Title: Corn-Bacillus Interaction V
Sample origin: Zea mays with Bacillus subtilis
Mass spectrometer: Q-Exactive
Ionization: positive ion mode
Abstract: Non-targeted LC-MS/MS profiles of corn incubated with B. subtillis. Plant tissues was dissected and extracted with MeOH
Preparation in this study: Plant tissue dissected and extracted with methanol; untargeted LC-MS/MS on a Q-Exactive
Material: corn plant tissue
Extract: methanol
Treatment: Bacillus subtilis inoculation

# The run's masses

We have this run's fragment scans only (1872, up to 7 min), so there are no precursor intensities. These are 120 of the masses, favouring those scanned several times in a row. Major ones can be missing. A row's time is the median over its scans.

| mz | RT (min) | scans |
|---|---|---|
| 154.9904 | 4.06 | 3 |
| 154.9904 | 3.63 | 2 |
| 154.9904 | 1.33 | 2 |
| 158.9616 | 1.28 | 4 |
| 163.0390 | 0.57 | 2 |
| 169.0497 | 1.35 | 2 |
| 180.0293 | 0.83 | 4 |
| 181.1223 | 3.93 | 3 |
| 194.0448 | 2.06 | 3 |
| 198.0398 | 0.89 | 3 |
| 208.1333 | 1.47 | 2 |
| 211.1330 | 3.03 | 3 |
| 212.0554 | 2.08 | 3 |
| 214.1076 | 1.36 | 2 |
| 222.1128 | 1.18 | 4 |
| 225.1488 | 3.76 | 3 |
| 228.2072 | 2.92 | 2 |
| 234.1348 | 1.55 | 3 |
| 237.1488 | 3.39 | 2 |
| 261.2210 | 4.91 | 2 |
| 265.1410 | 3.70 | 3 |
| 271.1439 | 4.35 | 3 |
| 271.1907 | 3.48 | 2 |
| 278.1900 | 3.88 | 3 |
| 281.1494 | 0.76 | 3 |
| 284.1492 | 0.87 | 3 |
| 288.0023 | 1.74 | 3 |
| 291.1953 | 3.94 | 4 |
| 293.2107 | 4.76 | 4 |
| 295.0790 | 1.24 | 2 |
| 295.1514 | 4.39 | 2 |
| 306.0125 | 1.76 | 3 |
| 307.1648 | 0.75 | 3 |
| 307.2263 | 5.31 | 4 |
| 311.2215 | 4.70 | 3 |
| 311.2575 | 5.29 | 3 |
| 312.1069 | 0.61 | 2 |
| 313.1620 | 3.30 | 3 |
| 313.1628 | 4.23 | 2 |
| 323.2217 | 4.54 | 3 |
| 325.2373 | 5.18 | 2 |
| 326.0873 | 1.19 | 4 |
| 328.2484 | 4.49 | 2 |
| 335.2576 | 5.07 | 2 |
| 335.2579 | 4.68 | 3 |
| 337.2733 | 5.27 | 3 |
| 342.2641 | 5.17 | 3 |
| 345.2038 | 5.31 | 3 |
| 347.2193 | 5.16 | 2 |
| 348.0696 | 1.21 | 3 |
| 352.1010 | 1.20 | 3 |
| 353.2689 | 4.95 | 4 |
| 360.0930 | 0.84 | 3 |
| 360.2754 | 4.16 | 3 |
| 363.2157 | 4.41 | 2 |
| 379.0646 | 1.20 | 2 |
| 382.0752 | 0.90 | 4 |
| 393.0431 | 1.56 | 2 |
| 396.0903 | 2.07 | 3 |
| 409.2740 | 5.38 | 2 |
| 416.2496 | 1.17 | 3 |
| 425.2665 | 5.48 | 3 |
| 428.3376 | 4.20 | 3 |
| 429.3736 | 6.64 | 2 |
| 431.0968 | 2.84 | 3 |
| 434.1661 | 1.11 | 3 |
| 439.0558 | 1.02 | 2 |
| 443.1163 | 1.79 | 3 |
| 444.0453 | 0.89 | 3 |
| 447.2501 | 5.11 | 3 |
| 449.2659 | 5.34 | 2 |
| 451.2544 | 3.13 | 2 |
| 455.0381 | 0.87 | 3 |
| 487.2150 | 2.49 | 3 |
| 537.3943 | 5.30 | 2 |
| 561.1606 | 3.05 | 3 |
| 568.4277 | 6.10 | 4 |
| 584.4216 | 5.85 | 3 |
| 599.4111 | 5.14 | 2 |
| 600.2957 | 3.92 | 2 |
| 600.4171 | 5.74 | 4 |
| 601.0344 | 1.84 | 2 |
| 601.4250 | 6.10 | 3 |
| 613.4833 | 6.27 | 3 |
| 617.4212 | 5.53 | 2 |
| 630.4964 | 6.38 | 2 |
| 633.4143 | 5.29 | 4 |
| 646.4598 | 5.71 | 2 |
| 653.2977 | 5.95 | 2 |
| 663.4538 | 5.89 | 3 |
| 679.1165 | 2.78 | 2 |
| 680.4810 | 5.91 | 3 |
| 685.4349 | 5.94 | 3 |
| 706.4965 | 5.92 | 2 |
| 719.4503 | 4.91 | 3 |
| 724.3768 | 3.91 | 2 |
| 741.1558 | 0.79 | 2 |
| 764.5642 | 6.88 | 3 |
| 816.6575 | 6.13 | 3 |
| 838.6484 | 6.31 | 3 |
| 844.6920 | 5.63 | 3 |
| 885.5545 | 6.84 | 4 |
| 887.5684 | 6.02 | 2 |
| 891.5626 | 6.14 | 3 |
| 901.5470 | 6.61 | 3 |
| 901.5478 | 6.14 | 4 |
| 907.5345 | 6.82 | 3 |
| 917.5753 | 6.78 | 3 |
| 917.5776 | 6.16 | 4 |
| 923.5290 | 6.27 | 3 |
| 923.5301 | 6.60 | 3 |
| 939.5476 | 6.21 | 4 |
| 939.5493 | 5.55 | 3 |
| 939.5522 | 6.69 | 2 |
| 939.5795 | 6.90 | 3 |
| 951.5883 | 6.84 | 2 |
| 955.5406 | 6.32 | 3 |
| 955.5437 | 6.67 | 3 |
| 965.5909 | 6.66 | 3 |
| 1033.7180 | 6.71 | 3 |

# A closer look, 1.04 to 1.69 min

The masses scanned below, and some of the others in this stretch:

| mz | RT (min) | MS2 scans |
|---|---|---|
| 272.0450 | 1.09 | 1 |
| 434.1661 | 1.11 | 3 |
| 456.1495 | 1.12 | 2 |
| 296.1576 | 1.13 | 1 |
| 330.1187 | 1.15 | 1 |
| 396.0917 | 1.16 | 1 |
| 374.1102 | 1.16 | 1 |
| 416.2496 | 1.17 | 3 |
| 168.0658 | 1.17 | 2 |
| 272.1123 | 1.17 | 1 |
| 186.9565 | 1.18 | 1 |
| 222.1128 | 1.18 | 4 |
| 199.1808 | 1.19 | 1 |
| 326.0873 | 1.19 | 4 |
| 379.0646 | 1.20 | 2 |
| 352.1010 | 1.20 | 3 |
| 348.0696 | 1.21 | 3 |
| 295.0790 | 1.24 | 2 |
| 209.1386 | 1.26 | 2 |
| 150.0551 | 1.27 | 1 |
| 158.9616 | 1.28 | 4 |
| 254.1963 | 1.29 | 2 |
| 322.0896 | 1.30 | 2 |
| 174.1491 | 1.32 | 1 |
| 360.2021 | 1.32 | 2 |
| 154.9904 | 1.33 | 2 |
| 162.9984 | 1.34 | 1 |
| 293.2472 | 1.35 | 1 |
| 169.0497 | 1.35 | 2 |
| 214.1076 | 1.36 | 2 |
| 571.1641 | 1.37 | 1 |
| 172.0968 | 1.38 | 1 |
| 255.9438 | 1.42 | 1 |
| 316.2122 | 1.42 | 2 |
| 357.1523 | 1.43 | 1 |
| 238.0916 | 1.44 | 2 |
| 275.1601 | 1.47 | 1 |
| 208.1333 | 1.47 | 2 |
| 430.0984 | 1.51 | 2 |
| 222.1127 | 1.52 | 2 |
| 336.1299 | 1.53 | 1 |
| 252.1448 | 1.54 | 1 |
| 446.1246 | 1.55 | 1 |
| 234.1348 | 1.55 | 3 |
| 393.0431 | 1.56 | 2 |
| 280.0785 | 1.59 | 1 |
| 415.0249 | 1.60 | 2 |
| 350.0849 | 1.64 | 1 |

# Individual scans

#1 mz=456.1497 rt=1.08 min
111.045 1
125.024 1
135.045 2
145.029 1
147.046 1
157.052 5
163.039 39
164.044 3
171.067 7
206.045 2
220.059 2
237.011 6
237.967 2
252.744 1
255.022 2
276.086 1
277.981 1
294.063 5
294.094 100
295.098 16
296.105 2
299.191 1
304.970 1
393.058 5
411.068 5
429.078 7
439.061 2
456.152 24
Ion C18H27NNaO11+, likely [M+Na]+ of C18H27NO11; structure open. Another ion of the same compound would help confirm this. Estimated probability 0.81.
Annotated peaks:
  m/z 456.152 precursor
  m/z 294.094 C12H17NNaO6+ loss of C6H10O5
  m/z 163.039 C9H7O3+

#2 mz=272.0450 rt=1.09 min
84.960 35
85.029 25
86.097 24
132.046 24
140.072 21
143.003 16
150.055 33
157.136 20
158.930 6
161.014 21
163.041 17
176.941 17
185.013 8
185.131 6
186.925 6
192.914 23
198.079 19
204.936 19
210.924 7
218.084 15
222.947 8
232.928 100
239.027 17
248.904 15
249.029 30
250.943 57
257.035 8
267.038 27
Precursor loses C5H7NO3 to 143.003. Small ions: 86.097 C5H12N+. No formula scored well. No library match.

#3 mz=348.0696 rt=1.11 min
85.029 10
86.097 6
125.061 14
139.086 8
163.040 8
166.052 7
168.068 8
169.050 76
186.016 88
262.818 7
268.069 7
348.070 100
Ion C14H15NNaO8+, likely [M+Na]+ of C14H15NO8; structure open. Another ion of the same compound would help confirm this. Estimated probability 0.87.
Annotated peaks:
  m/z 348.070 precursor
  m/z 186.016 C8H5NNaO3+ loss of C6H10O5
  m/z 169.050 C8H9O4+ loss of C6H6NNaO4
  m/z 85.029 C4H5O2+

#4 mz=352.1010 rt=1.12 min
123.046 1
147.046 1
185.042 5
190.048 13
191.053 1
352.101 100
Ion C14H19NNaO8+, likely [M+Na]+ of C14H19NO8; structure open. Estimated probability 0.71.
Structure candidates for C14H19NO8 [M+Na]+, most likely first:
  0.10 Lithospermoside, N#CC=C1C=CC(O)C(O)C1OC1OC(CO)C(O)C(O)C1O
  0.90 something else
Annotated peaks:
  m/z 352.101 precursor
  m/z 190.048 C8H9NNaO3+ loss of C6H10O5
  m/z 185.042 C6H10NaO5+ loss of C8H9NO3

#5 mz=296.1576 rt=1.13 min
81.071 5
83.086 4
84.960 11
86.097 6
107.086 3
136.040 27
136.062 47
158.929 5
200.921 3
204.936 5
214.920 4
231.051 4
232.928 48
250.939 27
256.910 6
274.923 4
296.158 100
Best ion formula, uncertain: C12H23N3NaO4+. Another ion of the same compound would help confirm this.

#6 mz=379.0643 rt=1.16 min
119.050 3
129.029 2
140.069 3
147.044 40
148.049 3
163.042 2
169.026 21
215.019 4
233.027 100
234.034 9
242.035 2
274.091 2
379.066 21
Tentatively Coumaroyl + C6H9O8, O=C(C=Cc1ccc(O)cc1)OC(C(=O)O)C(O)C(O)C(O)C(=O)O (C15H16O10, [M+Na]+). Estimated probability 0.66.
Structure candidates for C15H16O10 [M+Na]+, most likely first:
  0.66 Coumaroyl + C6H9O8, O=C(C=Cc1ccc(O)cc1)OC(C(=O)O)C(O)C(O)C(O)C(=O)O
  0.34 something else
Annotated peaks:
  m/z 379.066 precursor
  m/z 233.027 C6H10NaO8+ loss of C9H6O2
  m/z 169.026 C9H6NaO2+
  m/z 147.044 C9H7O2+

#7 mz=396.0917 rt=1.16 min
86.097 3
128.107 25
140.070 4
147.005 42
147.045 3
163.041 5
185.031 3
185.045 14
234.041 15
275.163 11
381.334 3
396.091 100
Ion C15H19NNaO10+, likely [M+Na]+ of C15H19NO10; structure open. A better scan would help confirm this. Estimated probability 0.76.
Structure candidates for C15H19NO10 [M+Na]+, most likely first:
  0.35 DIMBOA + O-Hex, COc1ccc2c(c1)OC(OC1OC(CO)C(O)C(O)C1O)C(=O)N2O
  0.05 COC(=O)CC(C=CC(=O)O)=C(C#N)OC1OC(CO)C(O)C(O)C1O
  0.60 something else
Annotated peaks:
  m/z 396.091 precursor
  m/z 234.041 C11H8NO5+
  m/z 185.045 C8H9O5+
  m/z 147.045 C9H7O2+
  m/z 147.005 C6H4NaO3+
  m/z 128.107 C7H14NO+
  m/z 86.097 C5H12N+

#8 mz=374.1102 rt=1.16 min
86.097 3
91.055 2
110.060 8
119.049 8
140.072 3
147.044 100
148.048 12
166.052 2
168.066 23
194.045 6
Comes out with scan 6, and together they fit one molecule, C15H16O10, as [M+Na]+ there and [M+NH4]+ here. The ion is then C15H20NO10+.
Structure candidates for C15H19NO10 [M+H]+, most likely first:
  0.45 DIMBOA + O-Hex, COc1ccc2c(c1)OC(OC1OC(CO)C(O)C(O)C1O)C(=O)N2O
  0.04 COc1ccc2c(c1)OC(O)C(=O)N2OC1OC(CO)C(O)C(O)C1O
  0.51 something else
Annotated peaks:
  m/z 194.045 C9H8NO4+ loss of C6H12O6
  m/z 168.066 C8H10NO3+
  m/z 147.044 C9H7O2+
  m/z 119.049 C8H7O+
  m/z 110.060 C6H8NO+

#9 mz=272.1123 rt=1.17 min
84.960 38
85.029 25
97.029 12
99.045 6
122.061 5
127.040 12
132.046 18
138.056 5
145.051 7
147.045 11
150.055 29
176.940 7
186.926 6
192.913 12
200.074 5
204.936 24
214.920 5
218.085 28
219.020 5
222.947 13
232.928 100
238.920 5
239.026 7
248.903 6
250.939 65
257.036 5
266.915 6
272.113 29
Small ions: 99.045 C5H7O2+, 97.029 C5H5O2+, 85.029 C4H5O2+. No formula scored well. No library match.

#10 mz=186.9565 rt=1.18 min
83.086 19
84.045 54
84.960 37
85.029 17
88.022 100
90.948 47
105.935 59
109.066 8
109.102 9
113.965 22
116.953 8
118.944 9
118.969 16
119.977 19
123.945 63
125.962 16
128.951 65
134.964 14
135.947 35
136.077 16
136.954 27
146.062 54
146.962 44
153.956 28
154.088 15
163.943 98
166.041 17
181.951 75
Likely inorganic or metal-containing ion. Estimated probability 0.80.

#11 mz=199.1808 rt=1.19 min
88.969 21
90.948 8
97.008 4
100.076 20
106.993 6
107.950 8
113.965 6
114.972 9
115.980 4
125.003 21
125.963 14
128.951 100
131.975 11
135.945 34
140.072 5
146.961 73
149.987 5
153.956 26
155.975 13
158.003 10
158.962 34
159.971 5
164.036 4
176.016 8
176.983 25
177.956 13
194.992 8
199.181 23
Best ion formula, uncertain: C11H23N2O+. This spectrum alone may not be enough to confirm it. Some main peaks are unassigned, so the spectrum may be mixed.

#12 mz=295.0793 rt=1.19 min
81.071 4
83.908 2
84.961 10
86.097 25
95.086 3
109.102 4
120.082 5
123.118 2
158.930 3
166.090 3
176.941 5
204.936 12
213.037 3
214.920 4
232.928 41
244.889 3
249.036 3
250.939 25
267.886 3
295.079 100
Likely inorganic or metal-containing ion. Estimated probability 0.80.

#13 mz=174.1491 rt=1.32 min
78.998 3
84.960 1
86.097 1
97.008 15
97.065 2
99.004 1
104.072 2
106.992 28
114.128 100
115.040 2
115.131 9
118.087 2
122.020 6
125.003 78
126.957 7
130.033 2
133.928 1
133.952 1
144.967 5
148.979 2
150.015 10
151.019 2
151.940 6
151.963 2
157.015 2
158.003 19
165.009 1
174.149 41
Ion C9H20NO2+, likely [M+H]+ of C9H19NO2; structure open.

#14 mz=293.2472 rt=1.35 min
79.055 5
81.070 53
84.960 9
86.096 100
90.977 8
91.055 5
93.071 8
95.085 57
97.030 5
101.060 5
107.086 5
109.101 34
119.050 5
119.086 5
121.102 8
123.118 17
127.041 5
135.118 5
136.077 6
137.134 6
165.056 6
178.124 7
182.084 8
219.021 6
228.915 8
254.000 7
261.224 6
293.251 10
Small ions: 135.118 C10H15+, 119.086 C9H11+, 109.101 C8H13+, 107.086 C8H11+, 101.060 C5H9O2+, 95.085 C7H11+, 93.071 C7H9+, 86.096 C5H12N+, 81.070 C6H9+. No formula scored well. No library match.

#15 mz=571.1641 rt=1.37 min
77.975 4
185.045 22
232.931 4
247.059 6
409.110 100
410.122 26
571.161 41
Likely Sibiricose A6, COc1cc(C=CC(=O)OC2C(O)C(CO)OC2(CO)OC2OC(CO)C(O)C(O)C2O)cc(OC)c1O or a close isomer (C23H32O15, [M+Na]+). Estimated probability 0.89.
Annotated peaks:
  m/z 571.161 precursor
  m/z 410.122 C19H22O10+•
  m/z 409.110 C17H22NaO10+ loss of C6H10O5
  m/z 247.059 C13H11O5+
  m/z 185.045 C8H9O5+

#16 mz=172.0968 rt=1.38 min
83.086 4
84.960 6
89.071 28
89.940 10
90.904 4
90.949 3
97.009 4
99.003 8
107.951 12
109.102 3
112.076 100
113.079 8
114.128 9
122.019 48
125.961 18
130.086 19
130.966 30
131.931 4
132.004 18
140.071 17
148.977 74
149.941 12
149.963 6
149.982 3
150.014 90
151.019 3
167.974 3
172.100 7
Ion C8H14NO3+, likely [M+H]+ of C8H13NO3; structure open. Some main peaks are unassigned, so the spectrum may be mixed.

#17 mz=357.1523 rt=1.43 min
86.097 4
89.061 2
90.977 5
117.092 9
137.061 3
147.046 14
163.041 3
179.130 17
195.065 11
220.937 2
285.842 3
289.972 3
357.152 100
Small ions: 117.092 C6H13O2+, 86.097 C5H12N+. No formula scored well. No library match.

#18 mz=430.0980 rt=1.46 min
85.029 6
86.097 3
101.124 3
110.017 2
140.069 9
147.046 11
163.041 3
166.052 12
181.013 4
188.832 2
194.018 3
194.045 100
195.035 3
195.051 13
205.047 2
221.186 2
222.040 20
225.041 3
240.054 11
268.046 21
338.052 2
Ion C17H20NO12+, likely [M+H]+ of C17H19NO12; structure open. Estimated probability 0.82.
Annotated peaks:
  m/z 268.046 C11H10NO7+ loss of C6H10O5
  m/z 222.040 C10H8NO5+
  m/z 194.045 C9H8NO4+
  m/z 181.013 C8H5O5+
  m/z 85.029 C4H5O2+

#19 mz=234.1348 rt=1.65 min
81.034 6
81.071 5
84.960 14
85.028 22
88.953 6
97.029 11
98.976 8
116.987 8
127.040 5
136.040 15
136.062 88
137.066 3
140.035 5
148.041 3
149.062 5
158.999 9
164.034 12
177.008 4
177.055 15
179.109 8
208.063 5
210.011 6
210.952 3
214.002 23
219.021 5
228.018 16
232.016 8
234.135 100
Best ion formula, uncertain: C10H20NO5+. A better scan would help confirm this.

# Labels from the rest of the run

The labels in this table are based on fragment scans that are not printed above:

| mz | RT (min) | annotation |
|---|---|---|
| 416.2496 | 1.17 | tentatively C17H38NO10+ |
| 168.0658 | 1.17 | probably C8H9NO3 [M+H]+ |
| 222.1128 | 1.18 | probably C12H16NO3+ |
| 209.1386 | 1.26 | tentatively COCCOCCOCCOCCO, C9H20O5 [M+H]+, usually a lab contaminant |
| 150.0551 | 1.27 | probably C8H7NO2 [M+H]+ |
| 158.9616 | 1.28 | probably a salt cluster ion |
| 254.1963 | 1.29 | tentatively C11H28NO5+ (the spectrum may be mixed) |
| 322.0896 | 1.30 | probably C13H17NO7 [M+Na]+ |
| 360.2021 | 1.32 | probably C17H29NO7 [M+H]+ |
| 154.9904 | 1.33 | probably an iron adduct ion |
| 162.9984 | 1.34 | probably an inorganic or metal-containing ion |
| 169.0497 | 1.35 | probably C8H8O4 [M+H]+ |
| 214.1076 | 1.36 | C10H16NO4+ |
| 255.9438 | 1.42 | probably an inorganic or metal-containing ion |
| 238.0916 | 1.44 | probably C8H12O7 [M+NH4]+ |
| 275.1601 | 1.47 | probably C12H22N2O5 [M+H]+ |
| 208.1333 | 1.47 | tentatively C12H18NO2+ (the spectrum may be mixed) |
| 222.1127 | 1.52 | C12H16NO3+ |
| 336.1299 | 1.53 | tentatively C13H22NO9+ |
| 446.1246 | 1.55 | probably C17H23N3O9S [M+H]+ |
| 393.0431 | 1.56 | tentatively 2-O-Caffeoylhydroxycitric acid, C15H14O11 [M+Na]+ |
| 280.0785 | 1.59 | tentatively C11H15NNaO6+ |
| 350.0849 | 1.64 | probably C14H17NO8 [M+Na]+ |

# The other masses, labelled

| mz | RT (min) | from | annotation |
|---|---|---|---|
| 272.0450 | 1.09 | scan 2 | unassigned |
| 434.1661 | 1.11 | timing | probably [M+H]+ of the molecule that gives 456.1495 (C18H27NO11) |
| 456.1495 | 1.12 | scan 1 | probably C18H27NO11 [M+Na]+ |
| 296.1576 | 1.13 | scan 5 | tentatively C12H23N3NaO4+ |
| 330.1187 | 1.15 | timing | probably [M+H]+ of the molecule that gives 352.1010 (C14H19NO8) |
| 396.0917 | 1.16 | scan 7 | probably C15H19NO10 [M+Na]+ |
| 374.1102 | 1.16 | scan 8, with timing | probably [M+NH4]+ of the molecule that gives 379.0646 (tentatively Coumaroyl + C6H9O8) |
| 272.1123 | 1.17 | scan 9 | unassigned |
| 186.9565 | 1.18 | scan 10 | probably an inorganic or metal-containing ion |
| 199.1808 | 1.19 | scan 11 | tentatively C11H23N2O+ (the spectrum may be mixed) |
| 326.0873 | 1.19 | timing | probably [M+H]+ of the molecule that gives 348.0696 (C14H15NO8) |
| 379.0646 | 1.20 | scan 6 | tentatively Coumaroyl + C6H9O8, C15H16O10 [M+Na]+ |
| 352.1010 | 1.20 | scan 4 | probably C14H19NO8 [M+Na]+ |
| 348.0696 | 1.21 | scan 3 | probably C14H15NO8 [M+Na]+ |
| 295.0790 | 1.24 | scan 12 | probably an inorganic or metal-containing ion |
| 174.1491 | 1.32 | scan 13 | probably C9H19NO2 [M+H]+ |
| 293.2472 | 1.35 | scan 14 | unassigned |
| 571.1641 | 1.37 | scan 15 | likely Sibiricose A6 or an isomer, C23H32O15 [M+Na]+ |
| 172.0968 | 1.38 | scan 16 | probably C8H13NO3 [M+H]+ (the spectrum may be mixed) |
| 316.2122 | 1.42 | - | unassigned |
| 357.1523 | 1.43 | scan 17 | unassigned |
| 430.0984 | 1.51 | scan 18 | probably C17H19NO12 [M+H]+ |
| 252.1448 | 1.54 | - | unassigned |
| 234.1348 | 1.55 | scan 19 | tentatively C10H20NO5+ |
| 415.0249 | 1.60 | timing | probably [M+2Na-H]+ of the molecule that gives 393.0431 (tentatively 2-O-Caffeoylhydroxycitric acid) |

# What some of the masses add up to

- At 1.12 min, 2 masses probably come from one molecule, C18H27NO11: 456.1495 [M+Na]+ and 434.1661 [M+H]+.
- At 1.20 min, 2 masses probably come from one molecule, tentatively Coumaroyl + C6H9O8 (C15H16O10): 379.0646 [M+Na]+ and 374.1102 [M+NH4]+.
- At 1.20 min, 2 masses probably come from one molecule, C14H19NO8: 352.1010 [M+Na]+ and 330.1187 [M+H]+.
- At 1.21 min, 2 masses probably come from one molecule, C14H15NO8: 348.0696 [M+Na]+ and 326.0873 [M+H]+.
- At 1.56 min, 2 masses probably come from one molecule, tentatively 2-O-Caffeoylhydroxycitric acid (C15H14O11): 393.0431 [M+Na]+ and 415.0249 [M+2Na-H]+.